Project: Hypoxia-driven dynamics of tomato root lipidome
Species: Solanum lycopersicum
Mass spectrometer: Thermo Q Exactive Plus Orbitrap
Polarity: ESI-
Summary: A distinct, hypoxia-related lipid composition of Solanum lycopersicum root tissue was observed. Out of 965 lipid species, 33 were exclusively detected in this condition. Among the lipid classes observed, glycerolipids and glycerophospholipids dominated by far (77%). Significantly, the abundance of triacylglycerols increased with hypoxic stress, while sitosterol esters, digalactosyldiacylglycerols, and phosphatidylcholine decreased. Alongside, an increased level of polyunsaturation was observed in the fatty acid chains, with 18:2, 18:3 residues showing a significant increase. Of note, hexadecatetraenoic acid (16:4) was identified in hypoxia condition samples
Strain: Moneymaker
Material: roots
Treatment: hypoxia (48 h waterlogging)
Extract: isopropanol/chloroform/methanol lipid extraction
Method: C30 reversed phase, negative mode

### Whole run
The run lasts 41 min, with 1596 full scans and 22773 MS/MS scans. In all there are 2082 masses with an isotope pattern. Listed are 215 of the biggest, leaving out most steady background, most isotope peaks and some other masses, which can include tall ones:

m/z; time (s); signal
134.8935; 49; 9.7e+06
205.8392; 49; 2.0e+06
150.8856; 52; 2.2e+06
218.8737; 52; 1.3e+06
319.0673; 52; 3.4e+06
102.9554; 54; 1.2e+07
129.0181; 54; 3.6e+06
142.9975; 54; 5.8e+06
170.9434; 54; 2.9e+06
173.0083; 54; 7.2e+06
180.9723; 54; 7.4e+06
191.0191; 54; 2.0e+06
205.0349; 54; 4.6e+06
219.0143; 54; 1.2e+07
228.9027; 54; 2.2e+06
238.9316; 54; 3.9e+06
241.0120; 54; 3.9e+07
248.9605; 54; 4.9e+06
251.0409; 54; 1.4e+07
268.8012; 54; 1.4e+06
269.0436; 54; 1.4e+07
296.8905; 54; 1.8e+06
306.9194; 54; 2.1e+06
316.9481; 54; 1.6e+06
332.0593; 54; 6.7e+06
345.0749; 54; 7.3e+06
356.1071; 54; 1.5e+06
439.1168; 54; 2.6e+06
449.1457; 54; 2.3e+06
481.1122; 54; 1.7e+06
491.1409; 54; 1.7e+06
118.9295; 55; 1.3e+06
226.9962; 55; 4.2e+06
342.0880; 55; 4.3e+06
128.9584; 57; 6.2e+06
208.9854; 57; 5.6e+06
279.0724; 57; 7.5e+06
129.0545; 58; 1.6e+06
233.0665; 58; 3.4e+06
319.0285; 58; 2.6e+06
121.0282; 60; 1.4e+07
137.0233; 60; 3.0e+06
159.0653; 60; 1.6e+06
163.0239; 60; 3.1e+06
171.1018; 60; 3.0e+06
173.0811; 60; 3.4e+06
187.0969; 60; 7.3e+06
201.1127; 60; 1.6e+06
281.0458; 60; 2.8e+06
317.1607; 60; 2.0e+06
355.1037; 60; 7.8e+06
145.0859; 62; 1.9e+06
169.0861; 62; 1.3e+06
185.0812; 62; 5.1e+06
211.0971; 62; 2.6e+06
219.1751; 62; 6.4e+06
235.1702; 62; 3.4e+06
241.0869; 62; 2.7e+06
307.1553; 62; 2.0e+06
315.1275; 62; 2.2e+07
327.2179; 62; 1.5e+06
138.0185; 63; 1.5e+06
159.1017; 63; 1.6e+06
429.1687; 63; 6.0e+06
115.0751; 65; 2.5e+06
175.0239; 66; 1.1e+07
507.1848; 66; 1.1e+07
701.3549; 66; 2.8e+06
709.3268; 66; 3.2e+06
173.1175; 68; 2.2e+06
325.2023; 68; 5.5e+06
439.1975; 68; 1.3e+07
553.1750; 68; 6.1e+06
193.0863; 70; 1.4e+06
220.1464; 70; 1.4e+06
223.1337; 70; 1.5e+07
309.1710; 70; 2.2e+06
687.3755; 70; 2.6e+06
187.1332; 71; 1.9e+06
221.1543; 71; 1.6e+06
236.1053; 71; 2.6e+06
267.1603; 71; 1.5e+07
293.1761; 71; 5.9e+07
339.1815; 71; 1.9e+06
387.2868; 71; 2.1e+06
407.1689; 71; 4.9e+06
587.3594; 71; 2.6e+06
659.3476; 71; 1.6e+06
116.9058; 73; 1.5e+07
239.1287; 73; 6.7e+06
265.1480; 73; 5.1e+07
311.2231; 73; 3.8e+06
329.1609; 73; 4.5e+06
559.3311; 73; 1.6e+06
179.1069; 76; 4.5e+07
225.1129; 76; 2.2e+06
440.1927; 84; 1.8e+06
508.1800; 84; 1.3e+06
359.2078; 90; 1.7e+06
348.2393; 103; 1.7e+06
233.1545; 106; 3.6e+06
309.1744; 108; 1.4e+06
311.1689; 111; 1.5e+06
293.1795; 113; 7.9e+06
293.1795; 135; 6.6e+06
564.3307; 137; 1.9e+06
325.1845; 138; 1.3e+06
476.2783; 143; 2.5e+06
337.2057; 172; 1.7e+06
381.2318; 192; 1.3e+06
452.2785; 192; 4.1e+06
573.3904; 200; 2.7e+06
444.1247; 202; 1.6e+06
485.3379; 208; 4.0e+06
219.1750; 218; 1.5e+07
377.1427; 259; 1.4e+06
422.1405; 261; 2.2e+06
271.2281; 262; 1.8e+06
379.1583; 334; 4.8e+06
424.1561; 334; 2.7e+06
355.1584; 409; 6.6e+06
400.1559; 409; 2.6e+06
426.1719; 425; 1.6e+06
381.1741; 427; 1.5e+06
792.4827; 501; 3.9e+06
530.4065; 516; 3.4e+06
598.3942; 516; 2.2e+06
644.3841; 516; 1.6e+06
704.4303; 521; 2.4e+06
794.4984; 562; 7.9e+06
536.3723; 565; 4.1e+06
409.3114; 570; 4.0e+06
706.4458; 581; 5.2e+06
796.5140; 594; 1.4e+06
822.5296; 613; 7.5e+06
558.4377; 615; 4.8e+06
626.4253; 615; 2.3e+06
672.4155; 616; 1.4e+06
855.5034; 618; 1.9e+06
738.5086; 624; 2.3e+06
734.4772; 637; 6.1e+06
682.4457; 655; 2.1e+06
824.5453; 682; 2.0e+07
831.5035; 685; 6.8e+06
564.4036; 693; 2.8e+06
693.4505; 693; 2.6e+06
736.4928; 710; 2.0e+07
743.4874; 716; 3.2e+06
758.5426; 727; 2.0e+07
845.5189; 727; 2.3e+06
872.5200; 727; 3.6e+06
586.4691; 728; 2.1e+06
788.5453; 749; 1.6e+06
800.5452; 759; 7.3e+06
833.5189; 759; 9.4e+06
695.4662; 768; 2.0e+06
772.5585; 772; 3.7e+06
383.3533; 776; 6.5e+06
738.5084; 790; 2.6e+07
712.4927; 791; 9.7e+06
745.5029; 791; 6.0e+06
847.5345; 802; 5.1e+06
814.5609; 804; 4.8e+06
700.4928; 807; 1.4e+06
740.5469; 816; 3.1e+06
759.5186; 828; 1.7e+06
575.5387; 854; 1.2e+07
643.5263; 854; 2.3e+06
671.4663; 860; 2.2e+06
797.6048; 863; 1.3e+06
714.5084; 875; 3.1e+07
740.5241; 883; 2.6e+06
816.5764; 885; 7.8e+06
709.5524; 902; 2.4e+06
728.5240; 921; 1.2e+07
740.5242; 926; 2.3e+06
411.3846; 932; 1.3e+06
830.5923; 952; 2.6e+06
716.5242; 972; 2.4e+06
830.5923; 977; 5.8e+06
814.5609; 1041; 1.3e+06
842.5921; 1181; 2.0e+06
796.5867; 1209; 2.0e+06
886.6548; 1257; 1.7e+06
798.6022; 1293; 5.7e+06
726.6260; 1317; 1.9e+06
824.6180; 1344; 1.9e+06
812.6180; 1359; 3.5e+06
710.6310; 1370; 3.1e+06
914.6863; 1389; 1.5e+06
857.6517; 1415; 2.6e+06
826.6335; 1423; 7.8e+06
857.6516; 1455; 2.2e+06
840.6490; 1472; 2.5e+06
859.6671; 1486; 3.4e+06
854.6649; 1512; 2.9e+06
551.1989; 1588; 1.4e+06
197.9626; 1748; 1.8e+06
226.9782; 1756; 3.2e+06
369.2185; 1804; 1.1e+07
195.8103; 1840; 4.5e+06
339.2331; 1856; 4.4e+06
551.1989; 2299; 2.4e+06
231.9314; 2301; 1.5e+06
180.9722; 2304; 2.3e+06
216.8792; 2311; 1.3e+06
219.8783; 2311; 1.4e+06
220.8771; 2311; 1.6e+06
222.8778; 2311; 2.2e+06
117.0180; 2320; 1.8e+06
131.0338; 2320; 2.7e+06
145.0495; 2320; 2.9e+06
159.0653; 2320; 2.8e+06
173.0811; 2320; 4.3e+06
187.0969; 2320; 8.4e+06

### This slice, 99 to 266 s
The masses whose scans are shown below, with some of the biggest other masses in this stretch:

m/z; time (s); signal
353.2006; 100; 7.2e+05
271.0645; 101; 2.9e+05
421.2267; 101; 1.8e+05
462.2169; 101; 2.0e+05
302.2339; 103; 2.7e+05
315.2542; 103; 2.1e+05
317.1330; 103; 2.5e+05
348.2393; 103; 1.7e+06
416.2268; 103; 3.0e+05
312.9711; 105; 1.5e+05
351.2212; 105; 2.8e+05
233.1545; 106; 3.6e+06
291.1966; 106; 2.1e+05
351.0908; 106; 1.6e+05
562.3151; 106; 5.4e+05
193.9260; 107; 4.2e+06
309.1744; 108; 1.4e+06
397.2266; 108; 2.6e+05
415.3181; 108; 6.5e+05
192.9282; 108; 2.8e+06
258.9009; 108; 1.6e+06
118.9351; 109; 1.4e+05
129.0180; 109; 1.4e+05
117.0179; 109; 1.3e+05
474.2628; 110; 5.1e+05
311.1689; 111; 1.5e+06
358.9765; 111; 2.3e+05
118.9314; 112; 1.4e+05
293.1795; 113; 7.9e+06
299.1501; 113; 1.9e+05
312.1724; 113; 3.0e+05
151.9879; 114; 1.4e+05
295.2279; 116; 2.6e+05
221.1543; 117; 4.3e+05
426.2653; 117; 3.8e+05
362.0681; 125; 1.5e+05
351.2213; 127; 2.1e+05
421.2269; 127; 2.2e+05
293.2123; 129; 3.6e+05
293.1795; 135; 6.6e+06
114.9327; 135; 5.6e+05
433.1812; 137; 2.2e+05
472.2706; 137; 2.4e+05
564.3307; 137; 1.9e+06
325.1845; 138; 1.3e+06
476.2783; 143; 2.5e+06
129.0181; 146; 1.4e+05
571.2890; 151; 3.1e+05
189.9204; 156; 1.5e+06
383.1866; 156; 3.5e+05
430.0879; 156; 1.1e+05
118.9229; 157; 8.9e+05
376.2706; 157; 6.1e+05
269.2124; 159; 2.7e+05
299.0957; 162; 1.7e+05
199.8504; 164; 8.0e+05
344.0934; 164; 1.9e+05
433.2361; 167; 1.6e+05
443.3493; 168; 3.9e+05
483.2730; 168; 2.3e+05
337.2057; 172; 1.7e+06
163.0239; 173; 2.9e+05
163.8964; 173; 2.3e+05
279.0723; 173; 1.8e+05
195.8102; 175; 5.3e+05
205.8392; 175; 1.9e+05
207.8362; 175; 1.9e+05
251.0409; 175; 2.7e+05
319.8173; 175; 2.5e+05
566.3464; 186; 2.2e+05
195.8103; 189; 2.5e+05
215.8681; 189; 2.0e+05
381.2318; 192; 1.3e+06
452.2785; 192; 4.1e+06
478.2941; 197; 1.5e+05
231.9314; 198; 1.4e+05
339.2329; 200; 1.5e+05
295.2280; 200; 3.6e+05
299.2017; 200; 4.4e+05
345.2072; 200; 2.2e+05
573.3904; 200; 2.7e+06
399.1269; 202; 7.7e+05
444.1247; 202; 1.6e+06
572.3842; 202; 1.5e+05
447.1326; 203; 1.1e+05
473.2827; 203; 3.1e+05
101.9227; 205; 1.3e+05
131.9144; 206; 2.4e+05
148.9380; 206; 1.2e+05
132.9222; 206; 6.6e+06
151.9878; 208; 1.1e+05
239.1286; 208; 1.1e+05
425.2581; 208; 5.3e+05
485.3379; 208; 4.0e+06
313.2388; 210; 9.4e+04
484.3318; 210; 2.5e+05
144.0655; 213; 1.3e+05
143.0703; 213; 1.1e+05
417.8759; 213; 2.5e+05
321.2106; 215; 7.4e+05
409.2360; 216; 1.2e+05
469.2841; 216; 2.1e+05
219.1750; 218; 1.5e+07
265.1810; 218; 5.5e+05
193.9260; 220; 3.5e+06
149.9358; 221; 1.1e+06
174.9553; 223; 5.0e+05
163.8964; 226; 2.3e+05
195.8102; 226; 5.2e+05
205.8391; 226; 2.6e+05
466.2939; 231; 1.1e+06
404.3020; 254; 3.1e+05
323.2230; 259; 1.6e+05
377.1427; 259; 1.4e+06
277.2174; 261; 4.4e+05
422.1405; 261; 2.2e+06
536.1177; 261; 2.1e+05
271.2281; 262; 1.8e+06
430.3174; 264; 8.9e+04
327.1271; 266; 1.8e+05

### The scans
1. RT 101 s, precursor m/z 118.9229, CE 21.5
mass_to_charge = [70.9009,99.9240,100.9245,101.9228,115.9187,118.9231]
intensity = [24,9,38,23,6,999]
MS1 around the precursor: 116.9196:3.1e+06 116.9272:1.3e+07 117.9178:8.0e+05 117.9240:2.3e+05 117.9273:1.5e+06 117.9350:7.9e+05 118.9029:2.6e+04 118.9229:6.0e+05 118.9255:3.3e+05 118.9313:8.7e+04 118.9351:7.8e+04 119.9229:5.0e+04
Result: Reads as inorganic or metal-containing ion. (p = 0.65)

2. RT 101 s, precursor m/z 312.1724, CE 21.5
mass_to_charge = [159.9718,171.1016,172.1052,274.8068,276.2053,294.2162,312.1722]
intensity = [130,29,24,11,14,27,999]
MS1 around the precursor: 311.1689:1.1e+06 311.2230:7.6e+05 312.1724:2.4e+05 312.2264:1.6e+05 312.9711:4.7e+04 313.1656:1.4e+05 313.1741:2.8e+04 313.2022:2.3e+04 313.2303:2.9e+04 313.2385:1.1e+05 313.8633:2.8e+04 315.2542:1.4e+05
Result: Best ion formula, uncertain: C17H27O3S-. What was isolated is the M+1 isotope of that ion.

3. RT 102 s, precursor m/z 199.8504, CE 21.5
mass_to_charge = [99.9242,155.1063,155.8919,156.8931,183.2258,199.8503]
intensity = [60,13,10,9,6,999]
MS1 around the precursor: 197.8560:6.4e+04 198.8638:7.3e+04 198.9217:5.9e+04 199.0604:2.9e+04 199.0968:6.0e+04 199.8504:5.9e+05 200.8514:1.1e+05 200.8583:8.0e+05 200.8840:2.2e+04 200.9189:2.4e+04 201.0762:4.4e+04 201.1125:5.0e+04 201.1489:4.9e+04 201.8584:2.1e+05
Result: Reads as inorganic or metal-containing ion. (p = 0.80)

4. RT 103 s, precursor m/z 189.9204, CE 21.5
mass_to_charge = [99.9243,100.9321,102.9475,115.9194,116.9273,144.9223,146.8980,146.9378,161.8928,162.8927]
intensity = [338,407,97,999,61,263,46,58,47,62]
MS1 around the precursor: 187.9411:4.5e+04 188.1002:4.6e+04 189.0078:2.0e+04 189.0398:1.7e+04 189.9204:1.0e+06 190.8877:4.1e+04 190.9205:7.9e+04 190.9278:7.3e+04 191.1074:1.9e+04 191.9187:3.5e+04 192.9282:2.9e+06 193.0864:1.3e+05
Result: Reads as inorganic or metal-containing ion. (p = 0.80)

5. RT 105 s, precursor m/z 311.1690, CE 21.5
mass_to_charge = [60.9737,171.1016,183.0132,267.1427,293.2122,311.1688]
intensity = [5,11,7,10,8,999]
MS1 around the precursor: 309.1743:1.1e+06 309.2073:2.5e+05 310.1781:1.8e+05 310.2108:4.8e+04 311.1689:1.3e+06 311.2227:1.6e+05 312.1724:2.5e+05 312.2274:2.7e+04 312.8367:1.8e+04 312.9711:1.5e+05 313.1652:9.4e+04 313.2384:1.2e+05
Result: C17H27O3S-; most likely C17H28O3S as [M-H]-. No structure assigned.

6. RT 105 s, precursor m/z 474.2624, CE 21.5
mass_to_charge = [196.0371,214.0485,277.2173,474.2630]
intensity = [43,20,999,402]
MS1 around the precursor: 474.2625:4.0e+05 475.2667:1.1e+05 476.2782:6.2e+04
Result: Likely the lipid LPE 18:3 (C23H42NO7P, [M-H]-). (p = 0.87).
Peak formulas, by exact mass:
  196.0371: C5H11NO5P-
  277.2173: C18H29O2-
  474.2630: C23H41NO7P- (precursor)

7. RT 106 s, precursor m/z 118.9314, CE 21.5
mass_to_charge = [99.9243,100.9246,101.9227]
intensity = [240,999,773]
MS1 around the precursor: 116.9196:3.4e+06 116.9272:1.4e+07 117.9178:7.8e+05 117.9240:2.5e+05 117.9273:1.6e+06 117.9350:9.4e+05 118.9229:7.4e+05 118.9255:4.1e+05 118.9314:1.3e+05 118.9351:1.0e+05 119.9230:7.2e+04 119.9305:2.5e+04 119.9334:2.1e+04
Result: Reads as inorganic or metal-containing ion. (p = 0.80) The spectrum may be mixed.

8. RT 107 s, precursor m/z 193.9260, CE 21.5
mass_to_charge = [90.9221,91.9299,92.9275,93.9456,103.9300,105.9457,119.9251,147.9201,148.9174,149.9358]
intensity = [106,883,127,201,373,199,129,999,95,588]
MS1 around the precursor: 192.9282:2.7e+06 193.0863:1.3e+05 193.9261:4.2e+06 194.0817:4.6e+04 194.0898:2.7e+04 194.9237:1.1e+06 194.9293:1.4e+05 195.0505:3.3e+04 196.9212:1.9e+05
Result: Reads as inorganic or metal-containing ion. (p = 0.80)

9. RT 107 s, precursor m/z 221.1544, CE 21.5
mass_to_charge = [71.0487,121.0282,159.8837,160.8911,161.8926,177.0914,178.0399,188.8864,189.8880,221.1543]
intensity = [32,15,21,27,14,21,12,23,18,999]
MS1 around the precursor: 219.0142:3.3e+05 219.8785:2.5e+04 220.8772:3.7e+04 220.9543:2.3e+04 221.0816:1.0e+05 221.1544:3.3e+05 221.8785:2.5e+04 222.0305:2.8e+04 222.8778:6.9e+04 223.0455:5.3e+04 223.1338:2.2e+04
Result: Best ion formula, uncertain: C14H21O2-. A better scan would help confirm this.

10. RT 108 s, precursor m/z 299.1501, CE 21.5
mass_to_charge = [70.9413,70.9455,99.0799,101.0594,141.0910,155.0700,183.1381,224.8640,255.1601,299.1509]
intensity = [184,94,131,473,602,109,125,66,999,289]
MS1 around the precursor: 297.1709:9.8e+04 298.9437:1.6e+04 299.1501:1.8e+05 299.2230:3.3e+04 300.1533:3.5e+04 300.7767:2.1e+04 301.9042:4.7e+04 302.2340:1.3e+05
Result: Best ion formula, uncertain: C15H23O6-.

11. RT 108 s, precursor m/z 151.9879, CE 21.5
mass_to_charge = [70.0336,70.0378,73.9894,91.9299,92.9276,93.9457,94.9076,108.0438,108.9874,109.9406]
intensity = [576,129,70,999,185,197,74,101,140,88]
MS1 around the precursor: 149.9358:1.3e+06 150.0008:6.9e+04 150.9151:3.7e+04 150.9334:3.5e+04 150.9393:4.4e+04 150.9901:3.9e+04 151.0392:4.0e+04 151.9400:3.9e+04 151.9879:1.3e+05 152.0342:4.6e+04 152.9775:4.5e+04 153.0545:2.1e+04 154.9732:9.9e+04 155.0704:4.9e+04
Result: Reads as inorganic or metal-containing ion. (p = 0.80)

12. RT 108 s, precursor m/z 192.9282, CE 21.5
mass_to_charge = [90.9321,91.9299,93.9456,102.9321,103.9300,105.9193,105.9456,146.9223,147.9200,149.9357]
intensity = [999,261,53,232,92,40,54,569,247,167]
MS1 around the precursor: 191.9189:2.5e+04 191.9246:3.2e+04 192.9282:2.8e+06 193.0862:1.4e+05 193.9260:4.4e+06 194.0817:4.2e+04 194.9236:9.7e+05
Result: Reads as inorganic or metal-containing ion. (p = 0.80)

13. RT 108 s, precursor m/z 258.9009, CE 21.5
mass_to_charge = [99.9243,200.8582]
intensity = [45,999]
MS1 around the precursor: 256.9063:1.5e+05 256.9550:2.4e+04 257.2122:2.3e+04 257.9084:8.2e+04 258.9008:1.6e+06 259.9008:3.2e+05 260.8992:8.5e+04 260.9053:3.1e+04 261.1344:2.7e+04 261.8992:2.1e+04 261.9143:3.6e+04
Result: Reads as inorganic or metal-containing ion. A better scan would help confirm this. (p = 0.78)

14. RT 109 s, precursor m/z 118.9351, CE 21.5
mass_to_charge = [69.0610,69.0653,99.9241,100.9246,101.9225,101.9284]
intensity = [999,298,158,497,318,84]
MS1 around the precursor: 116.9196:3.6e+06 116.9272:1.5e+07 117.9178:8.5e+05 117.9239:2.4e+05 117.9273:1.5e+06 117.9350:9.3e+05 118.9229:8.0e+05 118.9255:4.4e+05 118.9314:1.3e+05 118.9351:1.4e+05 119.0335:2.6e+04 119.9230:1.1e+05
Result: Reads as inorganic or metal-containing ion. A better scan would help confirm this. (p = 0.78) The spectrum may be mixed.

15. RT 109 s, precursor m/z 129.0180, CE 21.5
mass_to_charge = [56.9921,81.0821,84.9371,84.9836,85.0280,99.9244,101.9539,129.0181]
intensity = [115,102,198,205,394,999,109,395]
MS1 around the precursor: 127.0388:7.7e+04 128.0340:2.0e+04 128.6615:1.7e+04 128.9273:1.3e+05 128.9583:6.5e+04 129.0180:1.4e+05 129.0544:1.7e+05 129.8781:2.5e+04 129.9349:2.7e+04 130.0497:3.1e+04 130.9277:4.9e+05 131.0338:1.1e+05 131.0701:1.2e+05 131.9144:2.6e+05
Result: Reads as inorganic or metal-containing ion. (p = 0.80) The spectrum may be mixed.

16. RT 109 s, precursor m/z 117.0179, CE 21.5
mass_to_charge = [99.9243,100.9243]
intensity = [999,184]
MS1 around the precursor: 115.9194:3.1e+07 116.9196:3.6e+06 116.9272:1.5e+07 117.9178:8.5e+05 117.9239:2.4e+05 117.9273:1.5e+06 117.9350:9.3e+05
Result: Reads as inorganic or metal-containing ion. A better scan would help confirm this. (p = 0.78) The spectrum may be mixed.

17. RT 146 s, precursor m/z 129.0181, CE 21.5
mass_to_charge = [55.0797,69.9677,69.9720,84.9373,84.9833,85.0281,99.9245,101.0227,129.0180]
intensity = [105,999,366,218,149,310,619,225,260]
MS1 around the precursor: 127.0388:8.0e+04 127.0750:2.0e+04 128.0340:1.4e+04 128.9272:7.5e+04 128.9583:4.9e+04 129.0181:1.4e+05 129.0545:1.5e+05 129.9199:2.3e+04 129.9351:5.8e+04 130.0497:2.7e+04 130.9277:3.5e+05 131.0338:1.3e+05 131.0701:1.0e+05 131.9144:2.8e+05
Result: Reads as inorganic or metal-containing ion. (p = 0.80) The spectrum may be mixed.

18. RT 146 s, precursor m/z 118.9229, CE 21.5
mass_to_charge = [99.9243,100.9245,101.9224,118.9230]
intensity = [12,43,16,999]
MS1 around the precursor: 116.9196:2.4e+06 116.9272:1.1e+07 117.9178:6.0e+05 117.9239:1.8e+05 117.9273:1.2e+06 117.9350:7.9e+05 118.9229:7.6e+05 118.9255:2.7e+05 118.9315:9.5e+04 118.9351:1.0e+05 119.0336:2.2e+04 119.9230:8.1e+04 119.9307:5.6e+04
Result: Reads as inorganic or metal-containing ion. (p = 0.80)

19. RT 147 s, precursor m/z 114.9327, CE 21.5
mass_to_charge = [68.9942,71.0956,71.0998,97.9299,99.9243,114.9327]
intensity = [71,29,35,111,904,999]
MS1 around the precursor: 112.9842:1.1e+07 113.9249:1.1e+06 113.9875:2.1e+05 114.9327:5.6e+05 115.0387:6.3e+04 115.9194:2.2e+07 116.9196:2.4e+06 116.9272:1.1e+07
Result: Reads as inorganic or metal-containing ion. A better scan would help confirm this. (p = 0.78)

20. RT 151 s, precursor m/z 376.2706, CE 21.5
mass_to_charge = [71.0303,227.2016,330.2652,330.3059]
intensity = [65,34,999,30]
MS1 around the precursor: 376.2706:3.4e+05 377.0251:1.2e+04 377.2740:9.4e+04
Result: The ion is C19H38NO6-. (p = 1.00).
Peak formulas, by exact mass:
  330.2652: C18H36NO4- (loss of CH2O2)

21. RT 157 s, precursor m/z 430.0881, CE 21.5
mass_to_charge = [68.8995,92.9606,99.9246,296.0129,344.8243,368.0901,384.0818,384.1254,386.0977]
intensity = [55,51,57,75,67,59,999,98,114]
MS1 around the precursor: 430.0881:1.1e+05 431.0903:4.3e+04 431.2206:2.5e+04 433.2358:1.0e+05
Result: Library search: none. Formula: undetermined. Neutral losses: CO2 to 386.0977, CH2O2 to 384.0818.

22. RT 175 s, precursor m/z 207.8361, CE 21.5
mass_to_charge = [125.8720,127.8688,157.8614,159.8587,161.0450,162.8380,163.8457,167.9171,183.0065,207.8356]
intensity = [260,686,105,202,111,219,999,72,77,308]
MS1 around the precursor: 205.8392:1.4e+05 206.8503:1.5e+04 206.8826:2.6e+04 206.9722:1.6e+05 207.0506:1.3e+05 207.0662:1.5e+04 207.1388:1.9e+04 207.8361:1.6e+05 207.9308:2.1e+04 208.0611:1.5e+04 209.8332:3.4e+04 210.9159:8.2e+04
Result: Reads as inorganic or metal-containing ion. (p = 0.80)

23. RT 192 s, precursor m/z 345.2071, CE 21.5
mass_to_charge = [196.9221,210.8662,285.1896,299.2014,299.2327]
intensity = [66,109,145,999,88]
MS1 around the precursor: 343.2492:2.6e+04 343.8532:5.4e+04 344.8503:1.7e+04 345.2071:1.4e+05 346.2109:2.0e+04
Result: The ion is C21H29O4-. (p = 1.00).
Peak formulas, by exact mass:
  299.2014: C20H27O2- (loss of CH2O2)

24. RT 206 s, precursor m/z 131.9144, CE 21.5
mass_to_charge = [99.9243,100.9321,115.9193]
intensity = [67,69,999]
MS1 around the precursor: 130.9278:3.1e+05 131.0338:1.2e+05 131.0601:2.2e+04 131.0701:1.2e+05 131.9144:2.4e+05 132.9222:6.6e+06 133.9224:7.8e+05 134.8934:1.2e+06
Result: Reads as inorganic or metal-containing ion. A better scan would help confirm this. (p = 0.78)

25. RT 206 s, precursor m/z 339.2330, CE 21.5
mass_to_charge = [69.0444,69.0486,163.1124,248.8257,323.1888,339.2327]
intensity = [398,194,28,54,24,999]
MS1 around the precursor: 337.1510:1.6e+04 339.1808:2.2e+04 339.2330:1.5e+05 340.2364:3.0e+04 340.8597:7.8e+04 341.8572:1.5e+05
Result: The ion is C23H31O2-. A better scan would help confirm this.

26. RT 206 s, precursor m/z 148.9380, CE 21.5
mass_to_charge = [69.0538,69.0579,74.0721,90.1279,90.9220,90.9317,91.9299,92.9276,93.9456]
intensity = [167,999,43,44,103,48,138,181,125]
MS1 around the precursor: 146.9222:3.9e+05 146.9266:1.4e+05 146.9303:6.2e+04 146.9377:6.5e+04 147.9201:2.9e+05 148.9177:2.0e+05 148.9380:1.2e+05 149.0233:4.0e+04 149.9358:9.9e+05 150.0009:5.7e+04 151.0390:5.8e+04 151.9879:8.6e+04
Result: Reads as inorganic or metal-containing ion. A better scan would help confirm this. (p = 0.78) The spectrum may be mixed.

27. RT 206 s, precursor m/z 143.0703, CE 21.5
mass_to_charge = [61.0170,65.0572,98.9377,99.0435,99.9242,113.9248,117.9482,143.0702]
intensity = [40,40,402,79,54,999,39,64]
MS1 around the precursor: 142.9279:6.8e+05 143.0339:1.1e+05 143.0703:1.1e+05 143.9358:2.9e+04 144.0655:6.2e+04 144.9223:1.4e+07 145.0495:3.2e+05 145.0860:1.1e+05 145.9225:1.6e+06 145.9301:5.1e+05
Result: Reads as inorganic or metal-containing ion. (p = 0.80) The spectrum may be mixed.

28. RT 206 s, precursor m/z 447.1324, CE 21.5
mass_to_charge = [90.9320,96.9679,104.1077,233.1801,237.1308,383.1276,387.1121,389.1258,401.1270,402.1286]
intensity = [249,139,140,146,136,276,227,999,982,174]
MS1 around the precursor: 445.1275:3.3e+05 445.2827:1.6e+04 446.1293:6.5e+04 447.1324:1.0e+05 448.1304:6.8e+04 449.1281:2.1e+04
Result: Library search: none. Formula: undetermined. Neutral losses: CH2O2 to 401.1270, C2H4O2 to 387.1121.

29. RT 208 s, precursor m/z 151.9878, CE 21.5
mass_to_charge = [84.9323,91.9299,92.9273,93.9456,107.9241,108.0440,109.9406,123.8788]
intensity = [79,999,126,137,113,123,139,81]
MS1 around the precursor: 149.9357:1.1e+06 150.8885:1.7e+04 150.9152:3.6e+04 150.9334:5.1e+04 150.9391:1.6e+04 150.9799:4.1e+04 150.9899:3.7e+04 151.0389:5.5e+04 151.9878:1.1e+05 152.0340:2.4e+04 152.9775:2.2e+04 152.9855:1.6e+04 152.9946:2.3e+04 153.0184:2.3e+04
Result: Reads as inorganic or metal-containing ion. (p = 0.80)

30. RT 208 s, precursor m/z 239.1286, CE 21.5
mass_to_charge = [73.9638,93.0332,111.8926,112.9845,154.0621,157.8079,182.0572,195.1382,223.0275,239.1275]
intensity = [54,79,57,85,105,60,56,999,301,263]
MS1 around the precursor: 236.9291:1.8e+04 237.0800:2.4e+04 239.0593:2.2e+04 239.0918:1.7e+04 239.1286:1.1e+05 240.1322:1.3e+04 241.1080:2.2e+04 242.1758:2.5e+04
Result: C13H19O4-; most likely C13H20O4 as [M-H]-. No structure assigned. A better scan would help confirm this. (p = 0.88).
Peak formulas, by exact mass:
  195.1382: C12H19O2- (loss of CO2)
  239.1275: C13H19O4- (precursor)
Chance of each structure for C13H20O4 [M-H]-:
  6% CC(C)CC(=O)C1=C(O)C(CC(C)C)OC1=O
  5% CC(C)(C)C(=O)C1(O)OC(=O)C=C1C(C)(C)C (in silico)
  89% none of these

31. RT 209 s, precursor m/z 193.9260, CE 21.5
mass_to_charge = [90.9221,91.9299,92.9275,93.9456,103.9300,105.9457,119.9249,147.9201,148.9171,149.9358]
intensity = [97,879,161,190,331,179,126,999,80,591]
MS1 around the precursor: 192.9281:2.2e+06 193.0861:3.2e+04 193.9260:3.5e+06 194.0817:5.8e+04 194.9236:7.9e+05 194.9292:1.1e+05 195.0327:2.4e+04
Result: Reads as inorganic or metal-containing ion. (p = 0.80)

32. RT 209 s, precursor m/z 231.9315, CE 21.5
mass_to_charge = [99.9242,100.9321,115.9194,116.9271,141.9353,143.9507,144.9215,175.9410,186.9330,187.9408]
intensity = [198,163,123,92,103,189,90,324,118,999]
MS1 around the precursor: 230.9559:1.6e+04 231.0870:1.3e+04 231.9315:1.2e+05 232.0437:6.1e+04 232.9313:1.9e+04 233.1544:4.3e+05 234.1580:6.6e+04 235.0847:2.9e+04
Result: Reads as inorganic or metal-containing ion. (p = 0.80)

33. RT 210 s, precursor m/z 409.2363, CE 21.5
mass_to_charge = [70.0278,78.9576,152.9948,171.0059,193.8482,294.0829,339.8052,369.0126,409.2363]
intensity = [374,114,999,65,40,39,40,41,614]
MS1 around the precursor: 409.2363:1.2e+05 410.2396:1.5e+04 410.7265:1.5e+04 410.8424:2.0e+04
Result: The ion is C19H38O7P-. A better scan would help confirm this.

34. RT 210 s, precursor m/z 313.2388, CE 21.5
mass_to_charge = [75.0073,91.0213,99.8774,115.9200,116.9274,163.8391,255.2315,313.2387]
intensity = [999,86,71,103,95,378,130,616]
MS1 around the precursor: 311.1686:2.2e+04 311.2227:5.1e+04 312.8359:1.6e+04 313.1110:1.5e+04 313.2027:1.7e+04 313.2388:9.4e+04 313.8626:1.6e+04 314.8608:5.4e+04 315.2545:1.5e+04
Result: C18H33O4-; most likely C18H34O4 as [M-H]-. No structure assigned.

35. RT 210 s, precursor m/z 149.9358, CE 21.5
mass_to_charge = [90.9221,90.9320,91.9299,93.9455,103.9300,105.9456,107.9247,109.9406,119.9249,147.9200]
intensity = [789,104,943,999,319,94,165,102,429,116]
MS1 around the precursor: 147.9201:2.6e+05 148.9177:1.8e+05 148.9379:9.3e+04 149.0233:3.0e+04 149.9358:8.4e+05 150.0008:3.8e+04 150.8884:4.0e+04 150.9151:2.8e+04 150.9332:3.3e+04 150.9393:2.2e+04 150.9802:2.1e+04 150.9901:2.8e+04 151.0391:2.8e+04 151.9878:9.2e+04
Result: Reads as inorganic or metal-containing ion. (p = 0.80)

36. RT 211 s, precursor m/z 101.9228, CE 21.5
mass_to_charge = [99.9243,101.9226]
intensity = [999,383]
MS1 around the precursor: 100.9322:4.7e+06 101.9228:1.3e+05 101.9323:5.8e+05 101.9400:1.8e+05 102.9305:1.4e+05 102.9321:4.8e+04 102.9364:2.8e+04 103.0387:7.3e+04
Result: Reads as inorganic or metal-containing ion. A better scan would help confirm this. (p = 0.78) The spectrum may be mixed.

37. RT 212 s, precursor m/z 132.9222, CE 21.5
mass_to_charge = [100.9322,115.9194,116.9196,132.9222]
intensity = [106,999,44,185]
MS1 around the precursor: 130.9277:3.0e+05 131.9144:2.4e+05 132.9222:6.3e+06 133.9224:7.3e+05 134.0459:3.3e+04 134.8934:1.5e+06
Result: Reads as inorganic or metal-containing ion. A better scan would help confirm this. (p = 0.77)

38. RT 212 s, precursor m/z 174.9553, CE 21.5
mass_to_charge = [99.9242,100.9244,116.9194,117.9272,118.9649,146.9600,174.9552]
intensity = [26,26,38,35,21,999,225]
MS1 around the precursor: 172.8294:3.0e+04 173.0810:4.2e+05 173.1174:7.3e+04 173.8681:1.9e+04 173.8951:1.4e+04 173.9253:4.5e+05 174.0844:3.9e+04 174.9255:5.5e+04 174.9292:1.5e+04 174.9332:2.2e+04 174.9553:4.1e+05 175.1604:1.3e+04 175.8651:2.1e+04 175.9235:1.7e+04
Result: Reads as inorganic or metal-containing ion. (p = 0.80)

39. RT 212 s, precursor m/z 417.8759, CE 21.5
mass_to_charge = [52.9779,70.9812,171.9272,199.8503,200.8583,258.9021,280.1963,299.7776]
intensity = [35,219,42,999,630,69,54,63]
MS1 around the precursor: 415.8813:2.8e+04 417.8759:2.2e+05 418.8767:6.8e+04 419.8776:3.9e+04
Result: Reads as inorganic or metal-containing ion. (p = 0.80)

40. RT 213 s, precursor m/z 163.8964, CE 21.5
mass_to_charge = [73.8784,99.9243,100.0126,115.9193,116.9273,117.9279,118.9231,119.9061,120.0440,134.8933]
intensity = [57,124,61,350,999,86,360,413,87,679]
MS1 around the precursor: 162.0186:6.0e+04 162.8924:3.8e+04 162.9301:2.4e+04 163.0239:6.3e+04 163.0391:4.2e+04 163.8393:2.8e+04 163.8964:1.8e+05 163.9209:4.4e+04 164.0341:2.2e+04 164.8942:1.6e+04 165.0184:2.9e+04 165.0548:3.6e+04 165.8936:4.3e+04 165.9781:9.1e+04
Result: Reads as inorganic or metal-containing ion. (p = 0.80)

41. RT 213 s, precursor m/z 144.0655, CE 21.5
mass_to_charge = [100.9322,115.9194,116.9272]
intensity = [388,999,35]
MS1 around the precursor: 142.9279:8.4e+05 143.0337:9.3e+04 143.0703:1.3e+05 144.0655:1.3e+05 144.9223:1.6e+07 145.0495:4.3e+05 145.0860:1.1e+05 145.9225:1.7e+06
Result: Reads as inorganic or metal-containing ion. (p = 0.80)

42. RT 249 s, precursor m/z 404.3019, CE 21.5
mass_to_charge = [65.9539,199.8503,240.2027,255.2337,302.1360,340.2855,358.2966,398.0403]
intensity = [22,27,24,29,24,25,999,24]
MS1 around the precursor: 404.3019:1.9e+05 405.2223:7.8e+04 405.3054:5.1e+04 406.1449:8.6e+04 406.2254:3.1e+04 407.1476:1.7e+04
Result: The ion is C21H42NO6-. (p = 0.99).
Peak formulas, by exact mass:
  358.2966: C20H40NO4- (loss of CH2O2)

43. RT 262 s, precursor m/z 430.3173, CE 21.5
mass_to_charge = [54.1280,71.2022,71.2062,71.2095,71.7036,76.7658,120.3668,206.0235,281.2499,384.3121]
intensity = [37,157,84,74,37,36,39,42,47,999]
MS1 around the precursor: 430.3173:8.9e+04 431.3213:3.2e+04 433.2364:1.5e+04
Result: The ion is C23H44NO6-. (p = 0.93).
Peak formulas, by exact mass:
  384.3121: C22H42NO4- (loss of CH2O2)

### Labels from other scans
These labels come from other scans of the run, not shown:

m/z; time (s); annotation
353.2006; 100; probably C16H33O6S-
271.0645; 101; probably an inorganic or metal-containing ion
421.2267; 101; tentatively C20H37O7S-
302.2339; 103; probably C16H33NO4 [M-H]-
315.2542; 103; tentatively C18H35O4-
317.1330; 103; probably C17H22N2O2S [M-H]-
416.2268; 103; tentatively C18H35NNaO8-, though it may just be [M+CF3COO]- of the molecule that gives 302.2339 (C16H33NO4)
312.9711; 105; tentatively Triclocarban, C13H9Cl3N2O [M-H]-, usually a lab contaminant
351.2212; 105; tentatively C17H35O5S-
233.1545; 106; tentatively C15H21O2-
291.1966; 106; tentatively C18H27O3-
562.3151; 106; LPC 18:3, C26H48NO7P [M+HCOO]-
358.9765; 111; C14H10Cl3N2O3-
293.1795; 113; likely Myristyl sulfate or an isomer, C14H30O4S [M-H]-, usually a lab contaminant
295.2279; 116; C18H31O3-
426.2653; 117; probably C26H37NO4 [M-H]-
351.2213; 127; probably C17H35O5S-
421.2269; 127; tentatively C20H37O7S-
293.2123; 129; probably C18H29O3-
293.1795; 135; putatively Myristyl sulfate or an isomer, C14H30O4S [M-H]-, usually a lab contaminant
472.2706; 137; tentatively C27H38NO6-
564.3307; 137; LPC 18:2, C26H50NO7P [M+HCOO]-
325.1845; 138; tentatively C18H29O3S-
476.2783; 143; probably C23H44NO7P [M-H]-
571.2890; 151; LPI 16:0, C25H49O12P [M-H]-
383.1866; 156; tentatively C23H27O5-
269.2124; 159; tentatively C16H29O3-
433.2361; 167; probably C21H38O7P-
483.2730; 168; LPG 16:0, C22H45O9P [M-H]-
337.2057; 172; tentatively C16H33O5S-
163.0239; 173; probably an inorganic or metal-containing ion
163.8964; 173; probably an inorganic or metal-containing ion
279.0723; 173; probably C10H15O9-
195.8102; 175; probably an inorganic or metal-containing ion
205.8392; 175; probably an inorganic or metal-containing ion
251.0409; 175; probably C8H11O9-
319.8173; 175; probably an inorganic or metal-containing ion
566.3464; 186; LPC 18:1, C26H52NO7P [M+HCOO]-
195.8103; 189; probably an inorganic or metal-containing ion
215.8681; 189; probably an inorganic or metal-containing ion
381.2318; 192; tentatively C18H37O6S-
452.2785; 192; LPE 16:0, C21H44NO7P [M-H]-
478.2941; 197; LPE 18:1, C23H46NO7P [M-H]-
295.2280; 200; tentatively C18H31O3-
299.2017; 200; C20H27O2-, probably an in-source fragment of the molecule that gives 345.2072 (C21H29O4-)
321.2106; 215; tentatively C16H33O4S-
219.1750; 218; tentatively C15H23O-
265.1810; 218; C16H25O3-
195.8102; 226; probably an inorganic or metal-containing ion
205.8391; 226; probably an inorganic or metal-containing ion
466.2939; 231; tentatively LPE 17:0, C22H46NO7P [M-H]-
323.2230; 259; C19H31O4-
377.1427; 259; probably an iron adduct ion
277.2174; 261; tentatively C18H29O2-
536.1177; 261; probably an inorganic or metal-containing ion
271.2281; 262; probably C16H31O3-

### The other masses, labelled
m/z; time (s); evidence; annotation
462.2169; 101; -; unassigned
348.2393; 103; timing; probably [M+HCOO]- of the molecule that gives 302.2339 (C16H33NO4)
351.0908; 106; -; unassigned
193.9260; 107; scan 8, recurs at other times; probably an inorganic or metal-containing ion (perhaps background, or a peak's tail)
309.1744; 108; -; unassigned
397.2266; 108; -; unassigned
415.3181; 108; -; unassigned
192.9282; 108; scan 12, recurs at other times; probably an inorganic or metal-containing ion (perhaps background, or a peak's tail)
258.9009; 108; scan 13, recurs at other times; probably an inorganic or metal-containing ion (perhaps background, or a peak's tail)
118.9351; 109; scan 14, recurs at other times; probably an inorganic or metal-containing ion (perhaps background, or a peak's tail)
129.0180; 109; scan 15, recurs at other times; probably an inorganic or metal-containing ion (perhaps background, or a peak's tail)
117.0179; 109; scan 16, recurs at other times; probably an inorganic or metal-containing ion (perhaps background, or a peak's tail)
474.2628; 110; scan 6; likely LPE 18:3, C23H42NO7P [M-H]-
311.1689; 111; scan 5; probably C17H28O3S [M-H]-
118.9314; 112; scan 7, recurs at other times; probably an inorganic or metal-containing ion (perhaps background, or a peak's tail)
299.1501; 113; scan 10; tentatively C15H23O6-
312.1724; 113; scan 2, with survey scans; probably an isotope peak of 309.1744
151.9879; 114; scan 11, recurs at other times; probably an inorganic or metal-containing ion (perhaps background, or a peak's tail)
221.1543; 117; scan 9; tentatively C14H21O2-
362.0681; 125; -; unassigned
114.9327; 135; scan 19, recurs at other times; probably an inorganic or metal-containing ion (perhaps background, or a peak's tail)
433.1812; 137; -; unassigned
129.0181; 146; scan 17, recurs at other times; probably an inorganic or metal-containing ion (perhaps background, or a peak's tail)
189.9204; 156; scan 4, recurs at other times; probably an inorganic or metal-containing ion (perhaps background, or a peak's tail)
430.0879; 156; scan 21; unassigned
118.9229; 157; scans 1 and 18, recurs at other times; probably an inorganic or metal-containing ion (perhaps background, or a peak's tail)
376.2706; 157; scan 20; C19H38NO6-
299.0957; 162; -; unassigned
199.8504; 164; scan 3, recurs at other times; probably an inorganic or metal-containing ion (perhaps background, or a peak's tail)
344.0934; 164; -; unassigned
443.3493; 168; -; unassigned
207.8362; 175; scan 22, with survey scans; probably an isotope peak of 205.8392
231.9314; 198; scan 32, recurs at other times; probably an inorganic or metal-containing ion (perhaps background, or a peak's tail)
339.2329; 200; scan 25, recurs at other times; probably C23H31O2- (perhaps background, or a peak's tail)
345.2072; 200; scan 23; C21H29O4-
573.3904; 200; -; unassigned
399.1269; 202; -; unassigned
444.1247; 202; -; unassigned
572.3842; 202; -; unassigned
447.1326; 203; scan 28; unassigned
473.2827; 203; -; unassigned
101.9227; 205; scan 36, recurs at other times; probably an inorganic or metal-containing ion (perhaps background, or a peak's tail)
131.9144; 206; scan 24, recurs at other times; probably an inorganic or metal-containing ion (perhaps background, or a peak's tail)
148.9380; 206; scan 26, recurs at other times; probably an inorganic or metal-containing ion (perhaps background, or a peak's tail)
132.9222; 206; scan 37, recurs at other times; probably an inorganic or metal-containing ion (perhaps background, or a peak's tail)
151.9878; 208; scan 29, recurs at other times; probably an inorganic or metal-containing ion (perhaps background, or a peak's tail)
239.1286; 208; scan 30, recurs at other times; probably C13H20O4 [M-H]- (perhaps background, or a peak's tail)
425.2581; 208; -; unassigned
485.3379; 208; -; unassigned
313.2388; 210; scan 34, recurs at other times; probably C18H34O4 [M-H]- (perhaps background, or a peak's tail)
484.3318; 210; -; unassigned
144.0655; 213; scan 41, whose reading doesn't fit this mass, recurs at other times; unassigned (perhaps background, or a peak's tail)
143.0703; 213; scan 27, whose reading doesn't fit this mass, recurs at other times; unassigned (perhaps background, or a peak's tail)
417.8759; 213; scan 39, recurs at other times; probably an inorganic or metal-containing ion (perhaps background, or a peak's tail)
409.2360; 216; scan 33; probably C19H38O7P-
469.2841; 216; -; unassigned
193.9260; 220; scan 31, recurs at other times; probably an inorganic or metal-containing ion (perhaps background, or a peak's tail)
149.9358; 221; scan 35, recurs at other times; probably an inorganic or metal-containing ion (perhaps background, or a peak's tail)
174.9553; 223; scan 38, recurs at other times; probably an inorganic or metal-containing ion (perhaps background, or a peak's tail)
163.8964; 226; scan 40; probably an inorganic or metal-containing ion
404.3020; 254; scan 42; C21H42NO6-
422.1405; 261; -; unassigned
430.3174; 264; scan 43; C23H44NO6-
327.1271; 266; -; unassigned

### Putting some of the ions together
- At 103 s, 2 masses probably come from one molecule, C16H33NO4: 302.2339 [M-H]- and 348.2393 [M+HCOO]-.